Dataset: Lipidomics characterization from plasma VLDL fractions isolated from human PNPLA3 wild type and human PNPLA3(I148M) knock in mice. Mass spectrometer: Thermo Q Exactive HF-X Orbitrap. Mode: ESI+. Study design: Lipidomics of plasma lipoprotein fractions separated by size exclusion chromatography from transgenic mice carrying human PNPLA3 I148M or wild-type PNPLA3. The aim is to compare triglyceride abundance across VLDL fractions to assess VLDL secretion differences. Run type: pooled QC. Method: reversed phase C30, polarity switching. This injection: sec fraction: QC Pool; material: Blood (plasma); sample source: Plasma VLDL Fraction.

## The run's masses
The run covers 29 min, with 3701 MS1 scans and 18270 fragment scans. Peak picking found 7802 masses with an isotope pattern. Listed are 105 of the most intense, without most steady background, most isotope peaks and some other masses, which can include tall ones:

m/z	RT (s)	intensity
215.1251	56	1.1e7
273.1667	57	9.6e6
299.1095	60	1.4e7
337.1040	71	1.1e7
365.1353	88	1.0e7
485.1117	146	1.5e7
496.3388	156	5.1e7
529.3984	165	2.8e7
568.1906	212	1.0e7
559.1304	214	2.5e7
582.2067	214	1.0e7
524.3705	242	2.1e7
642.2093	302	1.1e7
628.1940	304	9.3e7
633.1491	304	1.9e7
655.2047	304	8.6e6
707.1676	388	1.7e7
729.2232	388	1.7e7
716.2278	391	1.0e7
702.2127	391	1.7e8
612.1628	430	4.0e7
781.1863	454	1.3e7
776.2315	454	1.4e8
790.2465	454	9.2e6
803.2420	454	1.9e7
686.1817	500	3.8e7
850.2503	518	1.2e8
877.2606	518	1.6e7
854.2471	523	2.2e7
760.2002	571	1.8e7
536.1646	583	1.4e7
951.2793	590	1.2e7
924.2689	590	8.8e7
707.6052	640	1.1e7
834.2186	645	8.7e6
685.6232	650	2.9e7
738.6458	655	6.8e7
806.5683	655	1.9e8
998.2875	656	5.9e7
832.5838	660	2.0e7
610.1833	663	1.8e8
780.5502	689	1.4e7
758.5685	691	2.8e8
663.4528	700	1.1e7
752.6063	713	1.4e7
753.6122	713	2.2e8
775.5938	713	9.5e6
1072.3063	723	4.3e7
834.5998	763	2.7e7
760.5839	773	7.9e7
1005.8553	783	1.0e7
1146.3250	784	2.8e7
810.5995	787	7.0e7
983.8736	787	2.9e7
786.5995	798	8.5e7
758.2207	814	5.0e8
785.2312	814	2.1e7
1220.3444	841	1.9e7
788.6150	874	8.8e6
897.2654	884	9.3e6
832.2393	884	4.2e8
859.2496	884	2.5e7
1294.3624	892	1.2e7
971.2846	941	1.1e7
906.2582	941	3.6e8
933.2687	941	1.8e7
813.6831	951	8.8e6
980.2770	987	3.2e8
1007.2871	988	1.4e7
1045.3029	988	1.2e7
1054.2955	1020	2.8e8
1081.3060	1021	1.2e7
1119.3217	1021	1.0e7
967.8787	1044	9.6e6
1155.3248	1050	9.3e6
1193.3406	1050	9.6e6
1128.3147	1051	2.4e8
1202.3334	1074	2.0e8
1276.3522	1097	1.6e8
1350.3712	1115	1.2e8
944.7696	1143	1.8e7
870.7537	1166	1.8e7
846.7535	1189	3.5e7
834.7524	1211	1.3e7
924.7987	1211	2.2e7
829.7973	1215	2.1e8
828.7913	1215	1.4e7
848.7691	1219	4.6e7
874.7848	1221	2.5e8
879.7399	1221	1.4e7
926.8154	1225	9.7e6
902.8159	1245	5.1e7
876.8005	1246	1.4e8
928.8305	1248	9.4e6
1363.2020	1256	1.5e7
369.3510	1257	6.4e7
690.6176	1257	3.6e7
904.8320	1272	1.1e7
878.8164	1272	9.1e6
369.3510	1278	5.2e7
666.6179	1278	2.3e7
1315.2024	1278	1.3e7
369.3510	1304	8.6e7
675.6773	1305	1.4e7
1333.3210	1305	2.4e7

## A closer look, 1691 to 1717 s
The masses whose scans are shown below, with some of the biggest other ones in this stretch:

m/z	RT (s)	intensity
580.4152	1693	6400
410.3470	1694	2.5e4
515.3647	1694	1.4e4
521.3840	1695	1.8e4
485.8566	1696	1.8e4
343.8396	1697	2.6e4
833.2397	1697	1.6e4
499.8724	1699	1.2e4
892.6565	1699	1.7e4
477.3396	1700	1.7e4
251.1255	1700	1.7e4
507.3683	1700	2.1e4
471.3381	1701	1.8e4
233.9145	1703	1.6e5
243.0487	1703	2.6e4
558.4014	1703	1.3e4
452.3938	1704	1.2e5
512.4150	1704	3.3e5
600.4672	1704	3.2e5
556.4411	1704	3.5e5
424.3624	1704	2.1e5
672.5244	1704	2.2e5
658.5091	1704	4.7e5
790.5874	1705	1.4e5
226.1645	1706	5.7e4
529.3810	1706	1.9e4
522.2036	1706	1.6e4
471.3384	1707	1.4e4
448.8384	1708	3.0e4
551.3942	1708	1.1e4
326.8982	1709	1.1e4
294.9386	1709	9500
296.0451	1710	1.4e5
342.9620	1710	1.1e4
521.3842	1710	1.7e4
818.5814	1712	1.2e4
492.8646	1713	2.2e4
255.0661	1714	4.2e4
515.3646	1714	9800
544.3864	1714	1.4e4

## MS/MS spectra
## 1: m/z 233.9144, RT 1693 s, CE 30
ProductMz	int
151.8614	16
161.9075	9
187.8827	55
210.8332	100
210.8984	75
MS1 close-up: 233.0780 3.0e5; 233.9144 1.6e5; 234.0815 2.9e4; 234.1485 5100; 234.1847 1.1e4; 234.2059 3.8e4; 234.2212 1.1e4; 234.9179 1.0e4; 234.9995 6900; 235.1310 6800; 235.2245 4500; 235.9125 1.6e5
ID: Likely inorganic or metal-containing ion.

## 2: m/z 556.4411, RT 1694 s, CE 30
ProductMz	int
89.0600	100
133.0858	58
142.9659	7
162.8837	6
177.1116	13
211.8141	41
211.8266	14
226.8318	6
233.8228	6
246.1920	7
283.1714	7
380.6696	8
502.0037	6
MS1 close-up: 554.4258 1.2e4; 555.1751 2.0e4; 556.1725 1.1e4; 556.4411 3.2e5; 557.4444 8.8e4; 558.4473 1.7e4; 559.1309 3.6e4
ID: Likely Octaethylene glycol monododecyl ether, CCCCCCCCCCCCOCCOCCOCCOCCOCCOCCOCCOCCO or a close isomer (C28H58O9, [M+NH4]+). Likely class: Organooxygen compounds. A better scan would help confirm this.

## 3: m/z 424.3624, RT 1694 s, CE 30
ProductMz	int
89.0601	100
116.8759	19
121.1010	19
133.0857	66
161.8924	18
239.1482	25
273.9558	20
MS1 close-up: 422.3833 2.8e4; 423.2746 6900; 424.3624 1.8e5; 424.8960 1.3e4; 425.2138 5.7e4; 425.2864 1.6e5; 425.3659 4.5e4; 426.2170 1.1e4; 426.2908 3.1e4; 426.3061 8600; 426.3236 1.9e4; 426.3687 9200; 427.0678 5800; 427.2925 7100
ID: Assigned ions: 239.1482 C10H23O6+, 121.1010 C9H13+. Likely Laureth-5, CCCCCCCCCCCCOCCOCCOCCOCCOCCO or a close isomer (C22H46O6, [M+NH4]+). Likely class: Organooxygen compounds.
Structure candidates for C22H46O6 [M+NH4]+, most likely first:
Laureth-5, CCCCCCCCCCCCOCCOCCOCCOCCOCCO: 0.34
CCCCCCCCCCC(C)OCCOCCOCCOCCOCCO: 0.06
not listed: 0.60

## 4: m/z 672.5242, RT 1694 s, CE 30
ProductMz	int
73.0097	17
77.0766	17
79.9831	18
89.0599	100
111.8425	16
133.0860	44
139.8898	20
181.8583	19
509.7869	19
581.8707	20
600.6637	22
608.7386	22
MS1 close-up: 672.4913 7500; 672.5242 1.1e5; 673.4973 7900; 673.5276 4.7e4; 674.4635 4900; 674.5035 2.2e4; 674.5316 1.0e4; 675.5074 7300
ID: By mass alone: 133.0860 C6H13O3+, 89.0599 C4H9O2+. No confident formula. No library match.

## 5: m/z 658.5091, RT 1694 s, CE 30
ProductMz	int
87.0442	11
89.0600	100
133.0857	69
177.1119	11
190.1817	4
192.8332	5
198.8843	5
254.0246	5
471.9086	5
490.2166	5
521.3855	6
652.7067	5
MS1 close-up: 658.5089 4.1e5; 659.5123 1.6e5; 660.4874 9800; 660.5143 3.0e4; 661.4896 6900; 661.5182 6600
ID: C33H72NO11+; most likely C33H68O11 as [M+NH4]+. No structure assigned. Likely class: Organooxygen compounds.
Structure candidates for C33H68O11 [M+NH4]+, most likely first:
C13-Alcohol-10-ethoxylate, CCCCCCCCCCCCCOCCOCCOCCOCCOCCOCCOCCOCCOCCOCCO: 0.11
CCCCCCCCCCCC(C)OCCOCCOCCOCCOCCOCCOCCOCCOCCOCCO: 0.11
CC(C)CCCCCCCCCCOCCOCCOCCOCCOCCOCCOCCOCCOCCOCCO: 0.05
not listed: 0.73

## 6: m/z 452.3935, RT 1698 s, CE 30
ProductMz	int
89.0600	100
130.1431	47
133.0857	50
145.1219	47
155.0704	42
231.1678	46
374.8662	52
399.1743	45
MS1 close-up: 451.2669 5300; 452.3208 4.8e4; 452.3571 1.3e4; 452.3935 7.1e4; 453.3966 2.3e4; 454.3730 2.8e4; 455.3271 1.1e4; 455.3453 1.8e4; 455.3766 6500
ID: Tentative composition C24H54NO6+. This spectrum alone may not be enough to confirm it.
Structure candidates for C24H50O6 [M+NH4]+, most likely first:
CCCCCCCCCCCCCCOCCOCCOCCOCCOCCO: 0.28
not listed: 0.72

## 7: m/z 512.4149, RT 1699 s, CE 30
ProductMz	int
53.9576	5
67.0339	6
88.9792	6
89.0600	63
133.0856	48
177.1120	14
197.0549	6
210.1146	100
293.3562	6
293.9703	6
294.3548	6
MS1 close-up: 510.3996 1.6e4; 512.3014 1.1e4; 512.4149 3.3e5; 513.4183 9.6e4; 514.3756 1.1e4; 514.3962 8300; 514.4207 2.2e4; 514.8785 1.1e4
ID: C26H58NO8+; most likely C26H54O8 as [M+NH4]+. No structure assigned.
Structure candidates for C26H54O8 [M+NH4]+, most likely first:
Dodecylheptaglycol, CCCCCCCCCCCCOCCOCCOCCOCCOCCOCCOCCO: 0.30
not listed: 0.70

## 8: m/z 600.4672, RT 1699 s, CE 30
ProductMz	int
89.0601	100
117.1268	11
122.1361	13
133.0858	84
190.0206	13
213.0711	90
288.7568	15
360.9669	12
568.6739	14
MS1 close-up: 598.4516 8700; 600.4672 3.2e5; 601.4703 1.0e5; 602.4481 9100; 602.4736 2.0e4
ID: [M+NH4]+ of C30H62O10: Polidocanol, CCCCCCCCCCCCOCCOCCOCCOCCOCCOCCOCCOCCOCCO, or an isomer much like it. Likely class: Organooxygen compounds.

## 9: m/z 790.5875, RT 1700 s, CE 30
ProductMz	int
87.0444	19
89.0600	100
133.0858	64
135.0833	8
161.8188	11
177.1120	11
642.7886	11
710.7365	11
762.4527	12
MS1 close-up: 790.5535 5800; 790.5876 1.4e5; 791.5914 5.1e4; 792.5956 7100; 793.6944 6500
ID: Tentative composition C39H84NO14+.
Structure candidates for C39H80O14 [M+NH4]+, most likely first:
CCCCCCCCCCCCCOCCOCCOCCOCCOCCOCCOCCOCCOCCOCCOCCOCCOCCO: 0.29
not listed: 0.71

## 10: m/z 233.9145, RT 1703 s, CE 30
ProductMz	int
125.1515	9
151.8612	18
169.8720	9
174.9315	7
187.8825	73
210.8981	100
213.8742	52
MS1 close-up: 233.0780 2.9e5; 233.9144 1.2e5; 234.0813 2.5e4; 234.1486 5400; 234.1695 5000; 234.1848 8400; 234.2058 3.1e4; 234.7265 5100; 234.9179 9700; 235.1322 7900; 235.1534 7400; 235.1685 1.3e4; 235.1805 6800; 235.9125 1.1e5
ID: Likely inorganic or metal-containing ion.

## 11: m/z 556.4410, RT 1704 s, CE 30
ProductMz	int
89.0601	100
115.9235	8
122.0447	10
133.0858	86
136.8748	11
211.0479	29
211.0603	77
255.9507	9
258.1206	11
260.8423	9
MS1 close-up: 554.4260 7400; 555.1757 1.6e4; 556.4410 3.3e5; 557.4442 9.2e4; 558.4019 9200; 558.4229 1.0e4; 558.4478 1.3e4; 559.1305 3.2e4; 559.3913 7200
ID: Fragments: 133.0858 C6H13O3+, 89.0601 C4H9O2+. Likely Octaethylene glycol monododecyl ether, CCCCCCCCCCCCOCCOCCOCCOCCOCCOCCOCCOCCO or a close isomer (C28H58O9, [M+NH4]+). Likely class: Organooxygen compounds.

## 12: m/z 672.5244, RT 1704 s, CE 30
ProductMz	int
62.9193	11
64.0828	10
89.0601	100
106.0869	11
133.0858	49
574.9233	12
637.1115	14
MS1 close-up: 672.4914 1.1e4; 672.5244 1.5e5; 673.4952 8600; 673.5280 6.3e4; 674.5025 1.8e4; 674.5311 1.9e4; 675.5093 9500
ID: Tentative composition C34H74NO11+.
Structure candidates for C34H70O11 [M+NH4]+, most likely first:
CCCCCCCCCCCCCCOCCOCCOCCOCCOCCOCCOCCOCCOCCOCCO: 0.16
CCCCCCCOCCOCCOCCOCCOCCOCCOCCOCCOCCOCCOCCCCCCC: 0.06
CCCCCCCCOCCOCCOCCOCCOCCOCCOCCOCCOCCOCCOCCCCCC: 0.06
not listed: 0.72

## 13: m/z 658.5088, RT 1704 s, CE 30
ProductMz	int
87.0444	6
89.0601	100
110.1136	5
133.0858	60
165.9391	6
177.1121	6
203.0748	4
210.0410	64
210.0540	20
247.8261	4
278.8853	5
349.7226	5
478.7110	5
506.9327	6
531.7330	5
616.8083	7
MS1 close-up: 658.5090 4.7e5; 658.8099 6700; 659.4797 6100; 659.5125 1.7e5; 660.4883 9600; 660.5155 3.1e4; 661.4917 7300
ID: Tentative composition C33H72NO11+. This spectrum alone may not be enough to confirm it.
Structure candidates for C33H68O11 [M+NH4]+, most likely first:
C13-Alcohol-10-ethoxylate, CCCCCCCCCCCCCOCCOCCOCCOCCOCCOCCOCCOCCOCCOCCO: 0.16
not listed: 0.84

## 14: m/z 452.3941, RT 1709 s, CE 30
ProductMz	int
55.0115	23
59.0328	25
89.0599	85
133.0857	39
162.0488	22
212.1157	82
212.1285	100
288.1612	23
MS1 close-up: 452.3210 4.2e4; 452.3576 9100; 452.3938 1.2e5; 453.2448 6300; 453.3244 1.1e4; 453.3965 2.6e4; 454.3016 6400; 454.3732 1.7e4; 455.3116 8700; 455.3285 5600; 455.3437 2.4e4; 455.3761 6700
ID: By mass alone: 133.0857 C6H13O3+, 89.0599 C4H9O2+. No confident formula. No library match.

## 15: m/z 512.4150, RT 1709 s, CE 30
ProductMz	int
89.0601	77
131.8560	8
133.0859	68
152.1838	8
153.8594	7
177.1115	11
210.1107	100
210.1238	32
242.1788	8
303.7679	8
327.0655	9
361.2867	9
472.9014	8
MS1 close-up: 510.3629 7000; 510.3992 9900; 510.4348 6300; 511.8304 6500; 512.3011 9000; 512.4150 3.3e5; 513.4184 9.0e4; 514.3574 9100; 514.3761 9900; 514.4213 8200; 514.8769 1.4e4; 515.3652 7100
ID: Peaks explained: 177.1115 C8H17O4+, 133.0859 C6H13O3+, 89.0601 C4H9O2+. C26H58NO8+; most likely C26H54O8 as [M+NH4]+. No structure assigned.
Structure candidates for C26H54O8 [M+NH4]+, most likely first:
Dodecylheptaglycol, CCCCCCCCCCCCOCCOCCOCCOCCOCCOCCOCCO: 0.28
not listed: 0.72

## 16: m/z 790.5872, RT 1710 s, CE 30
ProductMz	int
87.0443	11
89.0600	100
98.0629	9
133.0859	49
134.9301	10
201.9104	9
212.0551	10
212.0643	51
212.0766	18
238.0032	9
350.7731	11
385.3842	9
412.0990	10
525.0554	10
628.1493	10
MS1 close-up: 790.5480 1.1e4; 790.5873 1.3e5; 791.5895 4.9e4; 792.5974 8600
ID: Tentative composition C39H84NO14+. This spectrum alone may not be enough to confirm it.
Structure candidates for C39H80O14 [M+NH4]+, most likely first:
CCCCCCCCCCCCCOCCOCCOCCOCCOCCOCCOCCOCCOCCOCCOCCOCCOCCO: 0.19
CC(C)CCCCCCCCCCOCCOCCOCCOCCOCCOCCOCCOCCOCCOCCOCCOCCOCCO: 0.03
not listed: 0.78

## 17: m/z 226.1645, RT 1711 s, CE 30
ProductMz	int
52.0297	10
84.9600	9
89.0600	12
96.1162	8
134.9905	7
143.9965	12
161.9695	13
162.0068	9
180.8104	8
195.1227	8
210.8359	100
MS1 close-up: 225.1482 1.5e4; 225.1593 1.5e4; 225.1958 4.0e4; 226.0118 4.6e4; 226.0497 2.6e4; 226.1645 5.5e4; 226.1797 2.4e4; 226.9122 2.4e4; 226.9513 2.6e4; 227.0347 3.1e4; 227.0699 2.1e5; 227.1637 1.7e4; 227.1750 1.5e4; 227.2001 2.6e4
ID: Tentative composition C9H24NO5+. This spectrum alone may not be enough to confirm it. Some main peaks are unassigned, so the spectrum may be mixed. The spectrum may be mixed.

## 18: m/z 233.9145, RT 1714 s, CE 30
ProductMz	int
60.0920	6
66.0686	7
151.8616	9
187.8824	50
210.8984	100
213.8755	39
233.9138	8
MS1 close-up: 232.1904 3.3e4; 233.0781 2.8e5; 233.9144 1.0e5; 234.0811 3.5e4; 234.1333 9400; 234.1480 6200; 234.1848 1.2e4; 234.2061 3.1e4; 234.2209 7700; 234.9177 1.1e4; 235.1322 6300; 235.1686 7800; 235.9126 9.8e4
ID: Likely inorganic or metal-containing ion.

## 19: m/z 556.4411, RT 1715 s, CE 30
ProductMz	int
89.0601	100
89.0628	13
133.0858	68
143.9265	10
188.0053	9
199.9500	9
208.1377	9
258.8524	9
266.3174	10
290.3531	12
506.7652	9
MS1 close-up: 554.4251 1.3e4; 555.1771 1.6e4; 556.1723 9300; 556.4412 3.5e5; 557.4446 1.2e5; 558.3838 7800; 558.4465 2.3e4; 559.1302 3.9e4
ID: Peaks explained: 133.0858 C6H13O3+, 89.0601 C4H9O2+. C28H62NO9+; most likely C28H58O9 as [M+NH4]+. No structure assigned.
Structure candidates for C28H58O9 [M+NH4]+, most likely first:
Octaethylene glycol monododecyl ether, CCCCCCCCCCCCOCCOCCOCCOCCOCCOCCOCCOCCO: 0.46
CCCCCCOCCOCCOCCOCCOCCOCCOCCOCCOCCCCCC: 0.11
CCCCCCCOCCOCCOCCOCCOCCOCCOCCOCCOCCCCC: 0.10
not listed: 0.33

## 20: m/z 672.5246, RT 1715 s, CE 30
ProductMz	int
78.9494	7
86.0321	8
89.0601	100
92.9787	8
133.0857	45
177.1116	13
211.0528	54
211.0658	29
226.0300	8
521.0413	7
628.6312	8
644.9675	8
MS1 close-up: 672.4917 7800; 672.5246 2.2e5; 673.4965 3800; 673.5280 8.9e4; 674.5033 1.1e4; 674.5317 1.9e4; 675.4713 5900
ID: Fragment formulas: 133.0857 C6H13O3+, 89.0601 C4H9O2+. [M+NH4]+ of C34H70O11; a weak lead is CCCCCCCCCCCCCCOCCOCCOCCOCCOCCOCCOCCOCCOCCOCCO or something close to it. Likely class: Organooxygen compounds.
Structure candidates for C34H70O11 [M+NH4]+, most likely first:
CCCCCCCCCCCCCCOCCOCCOCCOCCOCCOCCOCCOCCOCCOCCO: 0.36
CCCCCCCCCCCCOCCOCCOCCOCCOCCOCCOCCOCCOCCOCCOCC: 0.06
not listed: 0.58

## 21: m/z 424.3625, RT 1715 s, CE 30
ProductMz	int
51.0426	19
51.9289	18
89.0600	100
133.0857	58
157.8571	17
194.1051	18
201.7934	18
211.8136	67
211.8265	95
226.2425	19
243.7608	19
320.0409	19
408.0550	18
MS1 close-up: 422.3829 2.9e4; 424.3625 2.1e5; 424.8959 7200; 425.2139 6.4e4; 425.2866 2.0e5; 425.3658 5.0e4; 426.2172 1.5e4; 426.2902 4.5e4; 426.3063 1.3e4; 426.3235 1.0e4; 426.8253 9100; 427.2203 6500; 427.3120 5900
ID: Composition C22H50NO6+; not identified further. A better scan would help confirm this. Some main peaks are unassigned, so the spectrum may be mixed.

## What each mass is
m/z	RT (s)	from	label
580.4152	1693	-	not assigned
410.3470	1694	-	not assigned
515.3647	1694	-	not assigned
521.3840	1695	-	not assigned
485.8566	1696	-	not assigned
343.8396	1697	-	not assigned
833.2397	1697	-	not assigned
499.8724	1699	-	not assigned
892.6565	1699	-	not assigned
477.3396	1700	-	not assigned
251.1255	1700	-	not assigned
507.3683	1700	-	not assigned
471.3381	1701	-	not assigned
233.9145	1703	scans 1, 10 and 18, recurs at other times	probably an inorganic or metal-containing ion (perhaps background, or a peak's tail)
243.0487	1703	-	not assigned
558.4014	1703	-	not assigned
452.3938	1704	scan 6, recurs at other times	tentatively C24H54NO6+ (perhaps background, or a peak's tail)
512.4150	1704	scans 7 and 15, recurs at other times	probably C26H54O8 [M+NH4]+ (perhaps background, or a peak's tail)
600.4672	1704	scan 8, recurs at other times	Polidocanol or an isomer, C30H62O10 [M+NH4]+, usually a lab contaminant (perhaps background, or a peak's tail)
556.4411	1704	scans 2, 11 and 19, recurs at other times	likely Octaethylene glycol monododecyl ether or an isomer, C28H58O9 [M+NH4]+, usually a lab contaminant (perhaps background, or a peak's tail)
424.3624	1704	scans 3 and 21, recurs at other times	likely Laureth-5 or an isomer, C22H46O6 [M+NH4]+, usually a lab contaminant (perhaps background, or a peak's tail)
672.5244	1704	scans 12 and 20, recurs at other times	tentatively CCCCCCCCCCCCCCOCCOCCOCCOCCOCCOCCOCCOCCOCCOCCO or an isomer, C34H70O11 [M+NH4]+, usually a lab contaminant (perhaps background, or a peak's tail)
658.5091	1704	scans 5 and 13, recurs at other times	probably C33H68O11 [M+NH4]+ (perhaps background, or a peak's tail)
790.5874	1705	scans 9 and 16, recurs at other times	tentatively C39H84NO14+ (perhaps background, or a peak's tail)
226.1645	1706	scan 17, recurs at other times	tentatively C9H24NO5+ (the spectrum may be mixed) (perhaps background, or a peak's tail)
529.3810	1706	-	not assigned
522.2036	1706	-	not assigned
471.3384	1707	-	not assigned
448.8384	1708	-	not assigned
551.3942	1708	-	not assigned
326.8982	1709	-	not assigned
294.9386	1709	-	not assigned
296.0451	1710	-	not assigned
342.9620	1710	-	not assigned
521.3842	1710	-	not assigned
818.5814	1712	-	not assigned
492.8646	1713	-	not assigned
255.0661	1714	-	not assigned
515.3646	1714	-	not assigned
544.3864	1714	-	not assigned